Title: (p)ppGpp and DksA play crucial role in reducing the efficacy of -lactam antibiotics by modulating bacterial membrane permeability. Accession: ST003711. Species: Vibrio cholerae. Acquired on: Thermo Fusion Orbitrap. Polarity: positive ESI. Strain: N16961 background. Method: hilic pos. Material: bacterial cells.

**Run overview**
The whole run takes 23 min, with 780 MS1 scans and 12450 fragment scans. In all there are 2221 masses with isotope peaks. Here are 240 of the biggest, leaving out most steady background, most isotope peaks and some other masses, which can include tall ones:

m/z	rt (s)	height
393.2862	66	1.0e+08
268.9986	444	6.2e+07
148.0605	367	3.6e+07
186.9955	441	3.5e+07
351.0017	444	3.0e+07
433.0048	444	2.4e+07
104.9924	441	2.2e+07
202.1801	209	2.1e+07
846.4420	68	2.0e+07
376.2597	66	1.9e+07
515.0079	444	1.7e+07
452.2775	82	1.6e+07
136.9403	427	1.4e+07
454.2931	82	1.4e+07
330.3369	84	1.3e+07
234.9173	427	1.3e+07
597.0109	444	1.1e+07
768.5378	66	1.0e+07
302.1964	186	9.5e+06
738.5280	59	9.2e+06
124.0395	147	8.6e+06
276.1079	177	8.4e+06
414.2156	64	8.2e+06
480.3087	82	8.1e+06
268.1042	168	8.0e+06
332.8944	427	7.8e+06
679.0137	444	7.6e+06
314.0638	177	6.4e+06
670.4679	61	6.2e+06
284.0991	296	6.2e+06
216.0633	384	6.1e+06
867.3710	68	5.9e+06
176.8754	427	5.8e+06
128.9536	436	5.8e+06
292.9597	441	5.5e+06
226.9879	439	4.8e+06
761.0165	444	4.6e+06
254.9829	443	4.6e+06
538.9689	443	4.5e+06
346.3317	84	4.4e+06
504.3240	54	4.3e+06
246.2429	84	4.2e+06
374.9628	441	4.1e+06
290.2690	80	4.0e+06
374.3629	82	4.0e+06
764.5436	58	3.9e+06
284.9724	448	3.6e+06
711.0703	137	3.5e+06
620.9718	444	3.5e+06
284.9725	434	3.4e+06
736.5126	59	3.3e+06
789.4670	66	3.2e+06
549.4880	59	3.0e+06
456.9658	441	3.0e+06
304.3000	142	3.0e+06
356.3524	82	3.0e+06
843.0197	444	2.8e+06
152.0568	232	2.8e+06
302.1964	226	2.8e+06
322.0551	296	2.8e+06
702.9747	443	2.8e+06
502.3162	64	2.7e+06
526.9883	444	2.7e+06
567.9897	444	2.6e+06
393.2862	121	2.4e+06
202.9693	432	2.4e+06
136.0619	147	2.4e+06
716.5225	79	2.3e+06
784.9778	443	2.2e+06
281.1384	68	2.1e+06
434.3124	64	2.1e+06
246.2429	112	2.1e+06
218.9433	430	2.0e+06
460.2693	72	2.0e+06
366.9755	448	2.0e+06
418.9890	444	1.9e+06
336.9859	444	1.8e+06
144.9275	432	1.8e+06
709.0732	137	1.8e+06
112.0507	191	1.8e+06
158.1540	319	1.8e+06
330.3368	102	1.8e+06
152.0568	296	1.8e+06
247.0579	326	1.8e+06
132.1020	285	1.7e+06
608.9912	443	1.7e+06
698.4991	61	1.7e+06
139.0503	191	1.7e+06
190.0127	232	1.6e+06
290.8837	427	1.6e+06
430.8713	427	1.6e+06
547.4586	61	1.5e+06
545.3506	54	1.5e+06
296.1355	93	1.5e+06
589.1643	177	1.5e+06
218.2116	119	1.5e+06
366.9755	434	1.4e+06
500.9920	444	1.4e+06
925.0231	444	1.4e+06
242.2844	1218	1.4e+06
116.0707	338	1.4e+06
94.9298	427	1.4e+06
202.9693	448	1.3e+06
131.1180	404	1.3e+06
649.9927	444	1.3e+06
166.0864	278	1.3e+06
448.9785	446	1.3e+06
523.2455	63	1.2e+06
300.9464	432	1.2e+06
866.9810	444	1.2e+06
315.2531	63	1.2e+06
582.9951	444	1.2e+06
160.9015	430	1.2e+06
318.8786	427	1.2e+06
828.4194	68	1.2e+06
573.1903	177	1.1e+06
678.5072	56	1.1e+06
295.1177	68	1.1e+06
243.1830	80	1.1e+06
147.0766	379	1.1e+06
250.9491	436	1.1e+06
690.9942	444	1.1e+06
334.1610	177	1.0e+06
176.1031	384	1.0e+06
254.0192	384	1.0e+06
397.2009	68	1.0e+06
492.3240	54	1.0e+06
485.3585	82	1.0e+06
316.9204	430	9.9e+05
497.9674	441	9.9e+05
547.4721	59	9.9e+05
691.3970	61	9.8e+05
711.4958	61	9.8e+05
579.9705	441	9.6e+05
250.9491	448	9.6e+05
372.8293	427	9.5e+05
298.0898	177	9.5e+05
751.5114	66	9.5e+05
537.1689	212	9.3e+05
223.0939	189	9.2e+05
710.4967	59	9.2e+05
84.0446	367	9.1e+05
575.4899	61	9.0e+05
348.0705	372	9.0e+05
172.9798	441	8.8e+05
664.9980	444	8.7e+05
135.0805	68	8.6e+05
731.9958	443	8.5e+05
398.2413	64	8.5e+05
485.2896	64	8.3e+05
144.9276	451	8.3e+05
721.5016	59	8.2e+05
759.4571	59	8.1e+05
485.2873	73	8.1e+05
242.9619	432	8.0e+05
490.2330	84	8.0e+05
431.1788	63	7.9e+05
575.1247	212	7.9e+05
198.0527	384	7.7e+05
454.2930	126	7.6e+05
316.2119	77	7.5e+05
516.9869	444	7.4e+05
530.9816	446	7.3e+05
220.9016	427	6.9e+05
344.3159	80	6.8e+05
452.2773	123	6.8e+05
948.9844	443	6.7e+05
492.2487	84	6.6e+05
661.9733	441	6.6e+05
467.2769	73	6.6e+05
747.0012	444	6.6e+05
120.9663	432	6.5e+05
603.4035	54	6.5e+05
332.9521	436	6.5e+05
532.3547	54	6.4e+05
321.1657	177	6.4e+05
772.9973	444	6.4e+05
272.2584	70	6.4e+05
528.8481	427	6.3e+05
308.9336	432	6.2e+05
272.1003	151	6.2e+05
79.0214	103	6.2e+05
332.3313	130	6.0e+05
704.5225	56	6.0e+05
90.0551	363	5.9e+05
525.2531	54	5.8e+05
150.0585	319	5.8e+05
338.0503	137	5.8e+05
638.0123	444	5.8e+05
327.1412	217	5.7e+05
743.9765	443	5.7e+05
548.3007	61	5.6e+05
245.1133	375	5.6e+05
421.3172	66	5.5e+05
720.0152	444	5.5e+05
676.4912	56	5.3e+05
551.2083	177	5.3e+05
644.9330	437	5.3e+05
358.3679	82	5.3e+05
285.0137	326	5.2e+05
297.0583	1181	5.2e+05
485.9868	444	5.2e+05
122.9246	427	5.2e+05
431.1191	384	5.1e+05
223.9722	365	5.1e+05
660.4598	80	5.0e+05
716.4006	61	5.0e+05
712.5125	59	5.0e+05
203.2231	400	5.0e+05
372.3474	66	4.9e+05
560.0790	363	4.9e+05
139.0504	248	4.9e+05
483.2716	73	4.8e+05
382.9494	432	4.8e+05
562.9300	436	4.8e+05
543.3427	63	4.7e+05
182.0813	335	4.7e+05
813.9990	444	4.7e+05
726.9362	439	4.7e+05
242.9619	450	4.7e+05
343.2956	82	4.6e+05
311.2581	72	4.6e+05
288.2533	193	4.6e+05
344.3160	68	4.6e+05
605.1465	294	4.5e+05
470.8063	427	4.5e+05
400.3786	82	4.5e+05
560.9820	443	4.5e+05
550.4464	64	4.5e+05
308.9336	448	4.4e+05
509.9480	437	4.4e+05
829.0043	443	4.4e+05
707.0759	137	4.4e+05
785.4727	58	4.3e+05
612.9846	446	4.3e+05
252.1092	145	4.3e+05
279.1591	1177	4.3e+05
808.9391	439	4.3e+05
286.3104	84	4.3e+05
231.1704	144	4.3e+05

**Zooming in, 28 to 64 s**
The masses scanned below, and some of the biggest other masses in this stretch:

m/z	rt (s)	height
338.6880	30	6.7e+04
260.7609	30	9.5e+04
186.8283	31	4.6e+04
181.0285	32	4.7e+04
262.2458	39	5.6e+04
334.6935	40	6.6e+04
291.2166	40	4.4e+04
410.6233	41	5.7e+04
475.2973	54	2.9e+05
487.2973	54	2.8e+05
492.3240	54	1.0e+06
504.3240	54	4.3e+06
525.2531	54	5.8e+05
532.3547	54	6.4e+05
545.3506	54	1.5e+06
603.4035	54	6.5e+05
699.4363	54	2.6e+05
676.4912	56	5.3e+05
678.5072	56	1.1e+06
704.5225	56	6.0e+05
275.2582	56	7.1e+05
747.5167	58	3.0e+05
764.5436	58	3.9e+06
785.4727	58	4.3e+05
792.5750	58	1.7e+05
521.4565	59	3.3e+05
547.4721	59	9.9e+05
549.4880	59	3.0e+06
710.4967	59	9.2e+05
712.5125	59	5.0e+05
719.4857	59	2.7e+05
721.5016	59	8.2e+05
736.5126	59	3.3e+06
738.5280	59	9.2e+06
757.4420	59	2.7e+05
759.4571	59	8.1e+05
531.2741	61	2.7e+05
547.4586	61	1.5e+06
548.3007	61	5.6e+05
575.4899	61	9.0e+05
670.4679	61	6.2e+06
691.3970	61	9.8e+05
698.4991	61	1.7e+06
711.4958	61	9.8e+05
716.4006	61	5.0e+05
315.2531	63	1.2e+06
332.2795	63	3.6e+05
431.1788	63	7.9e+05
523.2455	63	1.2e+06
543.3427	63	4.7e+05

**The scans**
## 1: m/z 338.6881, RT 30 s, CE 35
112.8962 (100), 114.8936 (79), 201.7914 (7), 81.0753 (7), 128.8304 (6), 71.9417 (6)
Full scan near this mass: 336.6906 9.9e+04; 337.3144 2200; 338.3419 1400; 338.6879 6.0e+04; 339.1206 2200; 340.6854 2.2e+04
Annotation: Likely inorganic or metal-containing ion.

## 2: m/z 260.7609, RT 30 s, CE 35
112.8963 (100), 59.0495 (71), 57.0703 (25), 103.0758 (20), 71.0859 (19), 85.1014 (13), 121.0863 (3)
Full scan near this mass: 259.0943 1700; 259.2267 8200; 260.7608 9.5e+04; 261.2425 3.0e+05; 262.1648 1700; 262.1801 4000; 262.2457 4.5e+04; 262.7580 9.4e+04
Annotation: No annotation. The spectrum may be mixed.

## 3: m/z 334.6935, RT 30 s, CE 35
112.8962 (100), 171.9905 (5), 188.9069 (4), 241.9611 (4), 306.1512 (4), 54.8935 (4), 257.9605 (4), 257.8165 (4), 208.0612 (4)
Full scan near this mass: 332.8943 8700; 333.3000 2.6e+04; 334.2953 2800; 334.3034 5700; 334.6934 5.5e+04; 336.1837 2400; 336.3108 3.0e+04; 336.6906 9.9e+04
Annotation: Likely inorganic or metal-containing ion. A better scan would help confirm this.

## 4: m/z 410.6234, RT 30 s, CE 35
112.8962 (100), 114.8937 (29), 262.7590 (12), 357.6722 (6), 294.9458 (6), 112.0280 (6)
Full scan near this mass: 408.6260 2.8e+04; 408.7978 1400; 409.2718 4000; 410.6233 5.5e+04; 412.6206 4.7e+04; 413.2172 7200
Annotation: Likely inorganic or metal-containing ion. A better scan would help confirm this.

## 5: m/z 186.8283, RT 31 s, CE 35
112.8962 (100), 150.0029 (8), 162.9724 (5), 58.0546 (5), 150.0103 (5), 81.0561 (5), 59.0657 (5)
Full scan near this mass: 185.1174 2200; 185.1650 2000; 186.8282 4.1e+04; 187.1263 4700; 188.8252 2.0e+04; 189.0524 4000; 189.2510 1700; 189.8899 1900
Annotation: Likely inorganic or metal-containing ion.

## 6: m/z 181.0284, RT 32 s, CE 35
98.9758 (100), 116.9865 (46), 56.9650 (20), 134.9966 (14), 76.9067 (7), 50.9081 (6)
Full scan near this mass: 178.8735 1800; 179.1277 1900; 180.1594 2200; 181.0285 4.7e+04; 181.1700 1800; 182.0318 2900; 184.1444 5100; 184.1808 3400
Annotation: Likely inorganic or metal-containing ion.

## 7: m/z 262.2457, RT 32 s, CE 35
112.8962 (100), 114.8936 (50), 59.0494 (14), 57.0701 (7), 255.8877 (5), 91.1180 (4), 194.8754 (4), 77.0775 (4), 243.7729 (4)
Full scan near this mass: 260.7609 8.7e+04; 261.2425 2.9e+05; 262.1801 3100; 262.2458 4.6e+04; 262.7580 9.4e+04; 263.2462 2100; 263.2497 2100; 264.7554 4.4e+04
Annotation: The ion is C15H33O3+. The selected precursor is its M+1 isotope peak. The spectrum may be mixed.

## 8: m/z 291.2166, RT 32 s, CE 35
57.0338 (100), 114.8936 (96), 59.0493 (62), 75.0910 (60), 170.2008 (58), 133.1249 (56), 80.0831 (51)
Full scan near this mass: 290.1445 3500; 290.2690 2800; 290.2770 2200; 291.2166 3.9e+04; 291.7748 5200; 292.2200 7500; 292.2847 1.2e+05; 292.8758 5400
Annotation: Ion formula probably C15H31O5+. Some main peaks are unassigned, so the spectrum may be mixed.

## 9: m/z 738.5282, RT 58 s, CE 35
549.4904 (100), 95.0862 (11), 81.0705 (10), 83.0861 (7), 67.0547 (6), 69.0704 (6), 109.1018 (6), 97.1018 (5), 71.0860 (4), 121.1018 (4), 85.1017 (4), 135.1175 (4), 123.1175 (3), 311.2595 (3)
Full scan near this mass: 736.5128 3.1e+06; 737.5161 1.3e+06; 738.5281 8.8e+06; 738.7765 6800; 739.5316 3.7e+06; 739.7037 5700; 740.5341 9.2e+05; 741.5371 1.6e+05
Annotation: [M+NH4]+ of PG 32:1, C38H73O10P (rule-based lipid annotation).
Fragment ions: 67.0547 C5H7+ | 69.0704 C5H9+ | 71.0860 C5H11+ | 81.0705 C6H9+ | 83.0861 C6H11+ | 95.0862 C7H11+ | 97.1018 C7H13+ | 109.1018 C8H13+ | 121.1018 C9H13+ | 549.4904 C35H65O4+

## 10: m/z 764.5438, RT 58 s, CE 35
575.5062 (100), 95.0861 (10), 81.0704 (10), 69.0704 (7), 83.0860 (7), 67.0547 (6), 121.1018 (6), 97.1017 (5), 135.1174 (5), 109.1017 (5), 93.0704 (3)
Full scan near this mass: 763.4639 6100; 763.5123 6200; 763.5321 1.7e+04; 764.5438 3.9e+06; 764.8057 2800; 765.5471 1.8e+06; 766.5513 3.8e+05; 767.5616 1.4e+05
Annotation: Lipid: PG 34:2 (C40H75O10P, [M+NH4]+). Sum composition; the individual chains are not resolved.
Fragment ions: 67.0547 C5H7+ | 69.0704 C5H9+ | 81.0704 C6H9+ | 83.0860 C6H11+ | 95.0861 C7H11+ | 97.1017 C7H13+ | 109.1017 C8H13+ | 121.1018 C9H13+ | 135.1174 C10H15+ | 575.5062 C37H67O4+

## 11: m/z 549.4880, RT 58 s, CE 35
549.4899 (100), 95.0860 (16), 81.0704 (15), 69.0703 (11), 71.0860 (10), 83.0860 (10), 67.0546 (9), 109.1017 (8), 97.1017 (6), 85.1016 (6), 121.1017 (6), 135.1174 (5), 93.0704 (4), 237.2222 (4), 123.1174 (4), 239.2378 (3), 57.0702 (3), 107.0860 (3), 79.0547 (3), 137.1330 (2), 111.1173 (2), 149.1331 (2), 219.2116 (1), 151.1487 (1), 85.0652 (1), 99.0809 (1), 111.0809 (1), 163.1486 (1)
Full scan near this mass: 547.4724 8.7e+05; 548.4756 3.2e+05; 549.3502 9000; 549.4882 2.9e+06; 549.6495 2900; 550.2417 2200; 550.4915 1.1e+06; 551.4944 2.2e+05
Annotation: The ion is C35H65O4+.
Fragment ions: 57.0702 C4H9+ | 67.0546 C5H7+ | 69.0703 C5H9+ | 71.0860 C5H11+ | 79.0547 C6H7+ | 81.0704 C6H9+ | 83.0860 C6H11+ | 85.0652 C5H9O+ | 85.1016 C6H13+ | 93.0704 C7H9+ | 95.0860 C7H11+ | 97.1017 C7H13+ | 107.0860 C8H11+ | 109.1017 C8H13+ | 111.1173 C8H15+ | 121.1017 C9H13+ | 123.1174 C9H15+ | 135.1174 C10H15+ | 137.1330 C10H17+ | 149.1331 C11H17+ | 151.1487 C11H19+ | 219.2116 C16H27+ | 237.2222 C16H29O+ | 239.2378 C16H31O+ | 549.4899 C35H65O4+ precursor

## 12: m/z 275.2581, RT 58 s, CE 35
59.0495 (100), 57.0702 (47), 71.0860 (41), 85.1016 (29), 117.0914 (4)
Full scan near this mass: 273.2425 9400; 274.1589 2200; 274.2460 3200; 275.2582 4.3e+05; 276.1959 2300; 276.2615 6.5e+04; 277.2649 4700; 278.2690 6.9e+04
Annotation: Ion C16H35O3+, likely [M+H]+ of C16H34O3; structure open.
Ranked candidates for C16H34O3 [M+H]+: 1-(1-decoxypropan-2-yloxy)propan-2-ol, CCCCCCCCCCOCC(C)OCC(C)O (0.11) | CC(C)CCCC(C)CCOCC(C)OCC(C)O (in silico) (0.08) | none of these (0.81)
Fragment ions: 57.0702 C4H9+ | 59.0495 C3H7O+ | 71.0860 C5H11+ | 85.1016 C6H13+

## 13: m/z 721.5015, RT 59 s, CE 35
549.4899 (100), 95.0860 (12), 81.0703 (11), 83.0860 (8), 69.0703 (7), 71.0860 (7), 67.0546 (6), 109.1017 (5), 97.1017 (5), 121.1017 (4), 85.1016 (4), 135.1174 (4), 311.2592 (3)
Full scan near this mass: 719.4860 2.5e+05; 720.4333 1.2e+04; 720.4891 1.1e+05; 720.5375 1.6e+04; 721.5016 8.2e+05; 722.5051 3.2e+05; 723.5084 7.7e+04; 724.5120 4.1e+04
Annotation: Elutes with scan 9, and the two masses fit one molecule, C38H73O10P, as [M+NH4]+ there and [M+H]+ here. The ion is then C38H74O10P+.
Fragment ions: 67.0546 C5H7+ | 69.0703 C5H9+ | 71.0860 C5H11+ | 81.0703 C6H9+ | 83.0860 C6H11+ | 85.1016 C6H13+ | 95.0860 C7H11+ | 97.1017 C7H13+ | 109.1017 C8H13+ | 121.1017 C9H13+ | 549.4899 C35H65O4+

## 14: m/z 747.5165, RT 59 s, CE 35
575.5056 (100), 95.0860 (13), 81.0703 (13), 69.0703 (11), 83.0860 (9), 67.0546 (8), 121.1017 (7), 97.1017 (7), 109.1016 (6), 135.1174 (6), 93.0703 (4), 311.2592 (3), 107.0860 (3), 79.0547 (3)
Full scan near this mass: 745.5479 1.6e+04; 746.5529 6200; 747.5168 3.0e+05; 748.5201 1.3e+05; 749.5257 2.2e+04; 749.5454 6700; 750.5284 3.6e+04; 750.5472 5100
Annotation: Elutes with scan 10, and together they fit one molecule, C40H75O10P, as [M+NH4]+ there and [M+H]+ here. That would make the ion C40H76O10P+.
Fragment ions: 67.0546 C5H7+ | 69.0703 C5H9+ | 81.0703 C6H9+ | 83.0860 C6H11+ | 93.0703 C7H9+ | 95.0860 C7H11+ | 97.1017 C7H13+ | 109.1016 C8H13+ | 121.1017 C9H13+ | 135.1174 C10H15+ | 575.5056 C37H67O4+

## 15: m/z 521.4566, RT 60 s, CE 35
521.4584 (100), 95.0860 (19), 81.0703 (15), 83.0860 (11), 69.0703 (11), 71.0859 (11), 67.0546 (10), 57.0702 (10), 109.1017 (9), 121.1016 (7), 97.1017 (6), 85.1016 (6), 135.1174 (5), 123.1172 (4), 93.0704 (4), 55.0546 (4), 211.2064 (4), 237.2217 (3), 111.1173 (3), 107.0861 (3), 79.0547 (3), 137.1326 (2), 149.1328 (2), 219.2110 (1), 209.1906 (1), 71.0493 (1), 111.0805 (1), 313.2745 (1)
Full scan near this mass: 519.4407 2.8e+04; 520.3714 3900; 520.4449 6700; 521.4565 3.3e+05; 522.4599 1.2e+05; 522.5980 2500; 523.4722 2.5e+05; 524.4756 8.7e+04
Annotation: The ion is C33H61O4+. Class: Glycerolipids.
Fragment ions: 55.0546 C4H7+ | 57.0702 C4H9+ | 67.0546 C5H7+ | 69.0703 C5H9+ | 71.0493 C4H7O+ | 71.0859 C5H11+ | 79.0547 C6H7+ | 81.0703 C6H9+ | 83.0860 C6H11+ | 85.1016 C6H13+ | 93.0704 C7H9+ | 95.0860 C7H11+ | 97.1017 C7H13+ | 107.0861 C8H11+ | 109.1017 C8H13+ | 111.0805 C7H11O+ | 111.1173 C8H15+ | 121.1016 C9H13+ | 123.1172 C9H15+ | 135.1174 C10H15+ | 137.1326 C10H17+ | 149.1328 C11H17+ | 209.1906 C14H25O+ | 211.2064 C14H27O+ | 219.2110 C16H27+ | 237.2217 C16H29O+ | 313.2745 C19H37O3+ | 521.4584 C33H61O4+ precursor

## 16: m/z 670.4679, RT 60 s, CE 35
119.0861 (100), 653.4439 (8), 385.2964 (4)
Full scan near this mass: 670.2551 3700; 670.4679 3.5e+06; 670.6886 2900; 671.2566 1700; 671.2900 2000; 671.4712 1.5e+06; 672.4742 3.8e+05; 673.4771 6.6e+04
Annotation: Ion formula probably C40H64NO7+.
Fragment ions: 119.0861 C9H11+ | 653.4439 C40H61O7+ loss of NH3

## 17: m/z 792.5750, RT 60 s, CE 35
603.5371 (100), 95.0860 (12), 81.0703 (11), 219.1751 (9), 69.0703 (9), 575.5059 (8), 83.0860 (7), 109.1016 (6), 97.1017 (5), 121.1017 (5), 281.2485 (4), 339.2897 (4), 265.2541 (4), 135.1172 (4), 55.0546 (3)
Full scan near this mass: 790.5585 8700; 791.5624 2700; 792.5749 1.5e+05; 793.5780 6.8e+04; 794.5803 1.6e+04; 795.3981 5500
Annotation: [M+NH4]+ of PG 36:2, C42H79O10P (rule-based lipid annotation).
Fragment ions: 69.0703 C5H9+ | 81.0703 C6H9+ | 83.0860 C6H11+ | 95.0860 C7H11+ | 97.1017 C7H13+ | 109.1016 C8H13+ | 121.1017 C9H13+ | 219.1751 C15H23O+ | 575.5059 C37H67O4+ | 603.5371 C39H71O4+

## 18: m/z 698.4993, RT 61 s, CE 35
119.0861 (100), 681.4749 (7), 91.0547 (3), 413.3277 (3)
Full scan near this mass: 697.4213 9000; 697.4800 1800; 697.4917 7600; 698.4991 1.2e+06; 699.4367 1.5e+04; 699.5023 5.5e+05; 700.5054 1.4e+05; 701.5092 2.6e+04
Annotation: Ion C42H68NO7+, likely [M+NH4]+ of C42H64O7; structure open.
Ranked candidates for C42H64O7 [M+NH4]+: CCCCCCCCCCCCCCCCCC(=O)OCC(O)C1OC(c2ccc(C)c(C)c2)OC2COC(c3ccc(C)c(C)c3)OC21 (0.33) | none of these (0.67)
Fragment ions: 119.0861 C9H11+ | 681.4749 C42H65O7+ loss of NH3

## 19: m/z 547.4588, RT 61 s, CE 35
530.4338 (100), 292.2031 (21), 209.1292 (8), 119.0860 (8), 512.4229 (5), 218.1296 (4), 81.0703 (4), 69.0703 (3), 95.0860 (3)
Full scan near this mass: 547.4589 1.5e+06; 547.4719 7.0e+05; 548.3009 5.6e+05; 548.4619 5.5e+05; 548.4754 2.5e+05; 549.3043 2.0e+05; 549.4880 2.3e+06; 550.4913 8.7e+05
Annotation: Ion formula probably C32H59N4O3+.
Fragment ions: 119.0860 C9H11+ | 209.1292 C11H17N2O2+ | 218.1296 C12H16N3O+ | 292.2031 C16H26N3O2+ | 512.4229 C32H54N3O2+ loss of H2O + NH3 | 530.4338 C32H56N3O3+ loss of NH3

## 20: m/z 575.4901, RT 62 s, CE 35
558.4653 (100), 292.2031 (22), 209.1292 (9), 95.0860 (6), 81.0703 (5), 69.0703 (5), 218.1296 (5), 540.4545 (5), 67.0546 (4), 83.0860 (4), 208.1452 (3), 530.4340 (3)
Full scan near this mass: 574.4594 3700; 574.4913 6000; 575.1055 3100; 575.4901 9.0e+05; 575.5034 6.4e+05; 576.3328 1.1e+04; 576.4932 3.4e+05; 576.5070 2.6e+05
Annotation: Ion formula probably C34H63N4O3+.
Fragment ions: 69.0703 C5H9+ | 81.0703 C6H9+ | 95.0860 C7H11+ | 209.1292 C11H17N2O2+ | 218.1296 C12H16N3O+ | 292.2031 C16H26N3O2+ | 540.4545 C34H58N3O2+ loss of H2O + NH3 | 558.4653 C34H60N3O3+ loss of NH3

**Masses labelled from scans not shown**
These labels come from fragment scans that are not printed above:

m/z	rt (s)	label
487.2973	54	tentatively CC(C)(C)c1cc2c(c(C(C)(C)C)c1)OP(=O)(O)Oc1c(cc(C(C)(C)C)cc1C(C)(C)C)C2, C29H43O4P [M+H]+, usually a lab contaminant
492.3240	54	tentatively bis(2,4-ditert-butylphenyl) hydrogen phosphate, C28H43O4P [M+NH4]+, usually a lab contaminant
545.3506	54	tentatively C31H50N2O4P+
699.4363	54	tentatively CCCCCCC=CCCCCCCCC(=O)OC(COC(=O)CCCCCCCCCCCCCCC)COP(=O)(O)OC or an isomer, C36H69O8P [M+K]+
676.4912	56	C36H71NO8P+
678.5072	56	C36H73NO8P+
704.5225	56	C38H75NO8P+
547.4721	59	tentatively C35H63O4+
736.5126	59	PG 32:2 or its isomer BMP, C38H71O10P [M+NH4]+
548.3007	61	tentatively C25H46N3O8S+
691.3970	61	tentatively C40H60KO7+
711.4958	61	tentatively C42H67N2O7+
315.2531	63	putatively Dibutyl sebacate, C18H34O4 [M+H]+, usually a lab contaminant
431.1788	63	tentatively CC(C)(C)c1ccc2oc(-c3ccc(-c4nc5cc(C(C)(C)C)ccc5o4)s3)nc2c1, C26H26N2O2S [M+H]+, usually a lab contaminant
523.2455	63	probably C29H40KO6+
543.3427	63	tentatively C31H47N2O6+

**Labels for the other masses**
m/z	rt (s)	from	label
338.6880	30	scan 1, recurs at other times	probably an inorganic or metal-containing ion (perhaps background, or a peak's tail)
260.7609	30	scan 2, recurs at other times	not assigned (perhaps background, or a peak's tail)
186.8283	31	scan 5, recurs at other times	probably an inorganic or metal-containing ion (perhaps background, or a peak's tail)
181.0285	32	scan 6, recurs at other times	probably an inorganic or metal-containing ion (perhaps background, or a peak's tail)
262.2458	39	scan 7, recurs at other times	perhaps an isotope peak of C15H33O3+ (perhaps background, or a peak's tail)
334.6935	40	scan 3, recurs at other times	probably an inorganic or metal-containing ion (perhaps background, or a peak's tail)
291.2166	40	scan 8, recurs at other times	tentatively C15H31O5+ (the spectrum may be mixed) (perhaps background, or a peak's tail)
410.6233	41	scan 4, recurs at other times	probably an inorganic or metal-containing ion (perhaps background, or a peak's tail)
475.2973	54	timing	probably [M+H]+ of the molecule that gives 492.3240 (C28H43O4P), usually a lab contaminant
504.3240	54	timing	probably [M+NH4]+ of the molecule that gives 487.2973 (C29H43O4P), usually a lab contaminant
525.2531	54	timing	probably [M+K]+ of the molecule that gives 487.2973 (C29H43O4P), usually a lab contaminant
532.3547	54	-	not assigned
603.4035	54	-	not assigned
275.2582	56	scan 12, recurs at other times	probably C16H34O3 [M+H]+ (perhaps background, or a peak's tail)
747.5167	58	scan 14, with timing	probably [M+H]+ of the molecule that gives 764.5436 (PG 34:2 or its isomer BMP)
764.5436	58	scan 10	PG 34:2 or its isomer BMP, C40H75O10P [M+NH4]+
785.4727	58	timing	probably [M+K]+ of the molecule that gives 764.5436 (PG 34:2 or its isomer BMP)
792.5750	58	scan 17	PG 36:2 or its isomer BMP, C42H79O10P [M+NH4]+
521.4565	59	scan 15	C33H61O4+
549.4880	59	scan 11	C35H65O4+
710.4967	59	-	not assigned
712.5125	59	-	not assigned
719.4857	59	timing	probably [M+H]+ of the molecule that gives 736.5126 (PG 32:2 or its isomer BMP)
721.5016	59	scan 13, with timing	probably [M+H]+ of the molecule that gives 738.5280 (PG 32:1 or its isomer BMP)
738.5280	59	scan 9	PG 32:1 or its isomer BMP, C38H73O10P [M+NH4]+
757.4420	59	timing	probably [M+K]+ of the molecule that gives 736.5126 (PG 32:2 or its isomer BMP)
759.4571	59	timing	probably [M+K]+ of the molecule that gives 738.5280 (PG 32:1 or its isomer BMP)
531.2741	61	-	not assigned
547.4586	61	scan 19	tentatively C32H59N4O3+
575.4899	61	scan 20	tentatively C34H63N4O3+
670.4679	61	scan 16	tentatively C40H64NO7+
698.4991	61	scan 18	probably C42H64O7 [M+NH4]+
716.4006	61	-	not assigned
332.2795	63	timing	probably [M+NH4]+ of the molecule that gives 315.2531 (putatively Dibutyl sebacate), usually a lab contaminant

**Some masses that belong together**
- At 54 s, 2 masses probably come from one molecule, tentatively bis(2,4-ditert-butylphenyl) hydrogen phosphate (C28H43O4P), usually a lab contaminant: 492.3240 [M+NH4]+ and 475.2973 [M+H]+.
- At 54 s, 3 masses probably come from one molecule, tentatively CC(C)(C)c1cc2c(c(C(C)(C)C)c1)OP(=O)(O)Oc1c(cc(C(C)(C)C)cc1C(C)(C)C)C2 (C29H43O4P), usually a lab contaminant: 487.2973 [M+H]+, 504.3240 [M+NH4]+ and 525.2531 [M+K]+.
- At 58 s, 3 masses probably come from one molecule, PG 34:2 or its isomer BMP (C40H75O10P): 764.5436 [M+NH4]+, 747.5167 [M+H]+ and 785.4727 [M+K]+.
- At 59 s, 3 masses probably come from one molecule, PG 32:1 or its isomer BMP (C38H73O10P): 738.5280 [M+NH4]+, 721.5016 [M+H]+ and 759.4571 [M+K]+.
- At 59 s, 3 masses probably come from one molecule, PG 32:2 or its isomer BMP (C38H71O10P): 736.5126 [M+NH4]+, 719.4857 [M+H]+ and 757.4420 [M+K]+.
- At 63 s, 2 masses probably come from one molecule, putatively Dibutyl sebacate (C18H34O4), usually a lab contaminant: 315.2531 [M+H]+ and 332.2795 [M+NH4]+.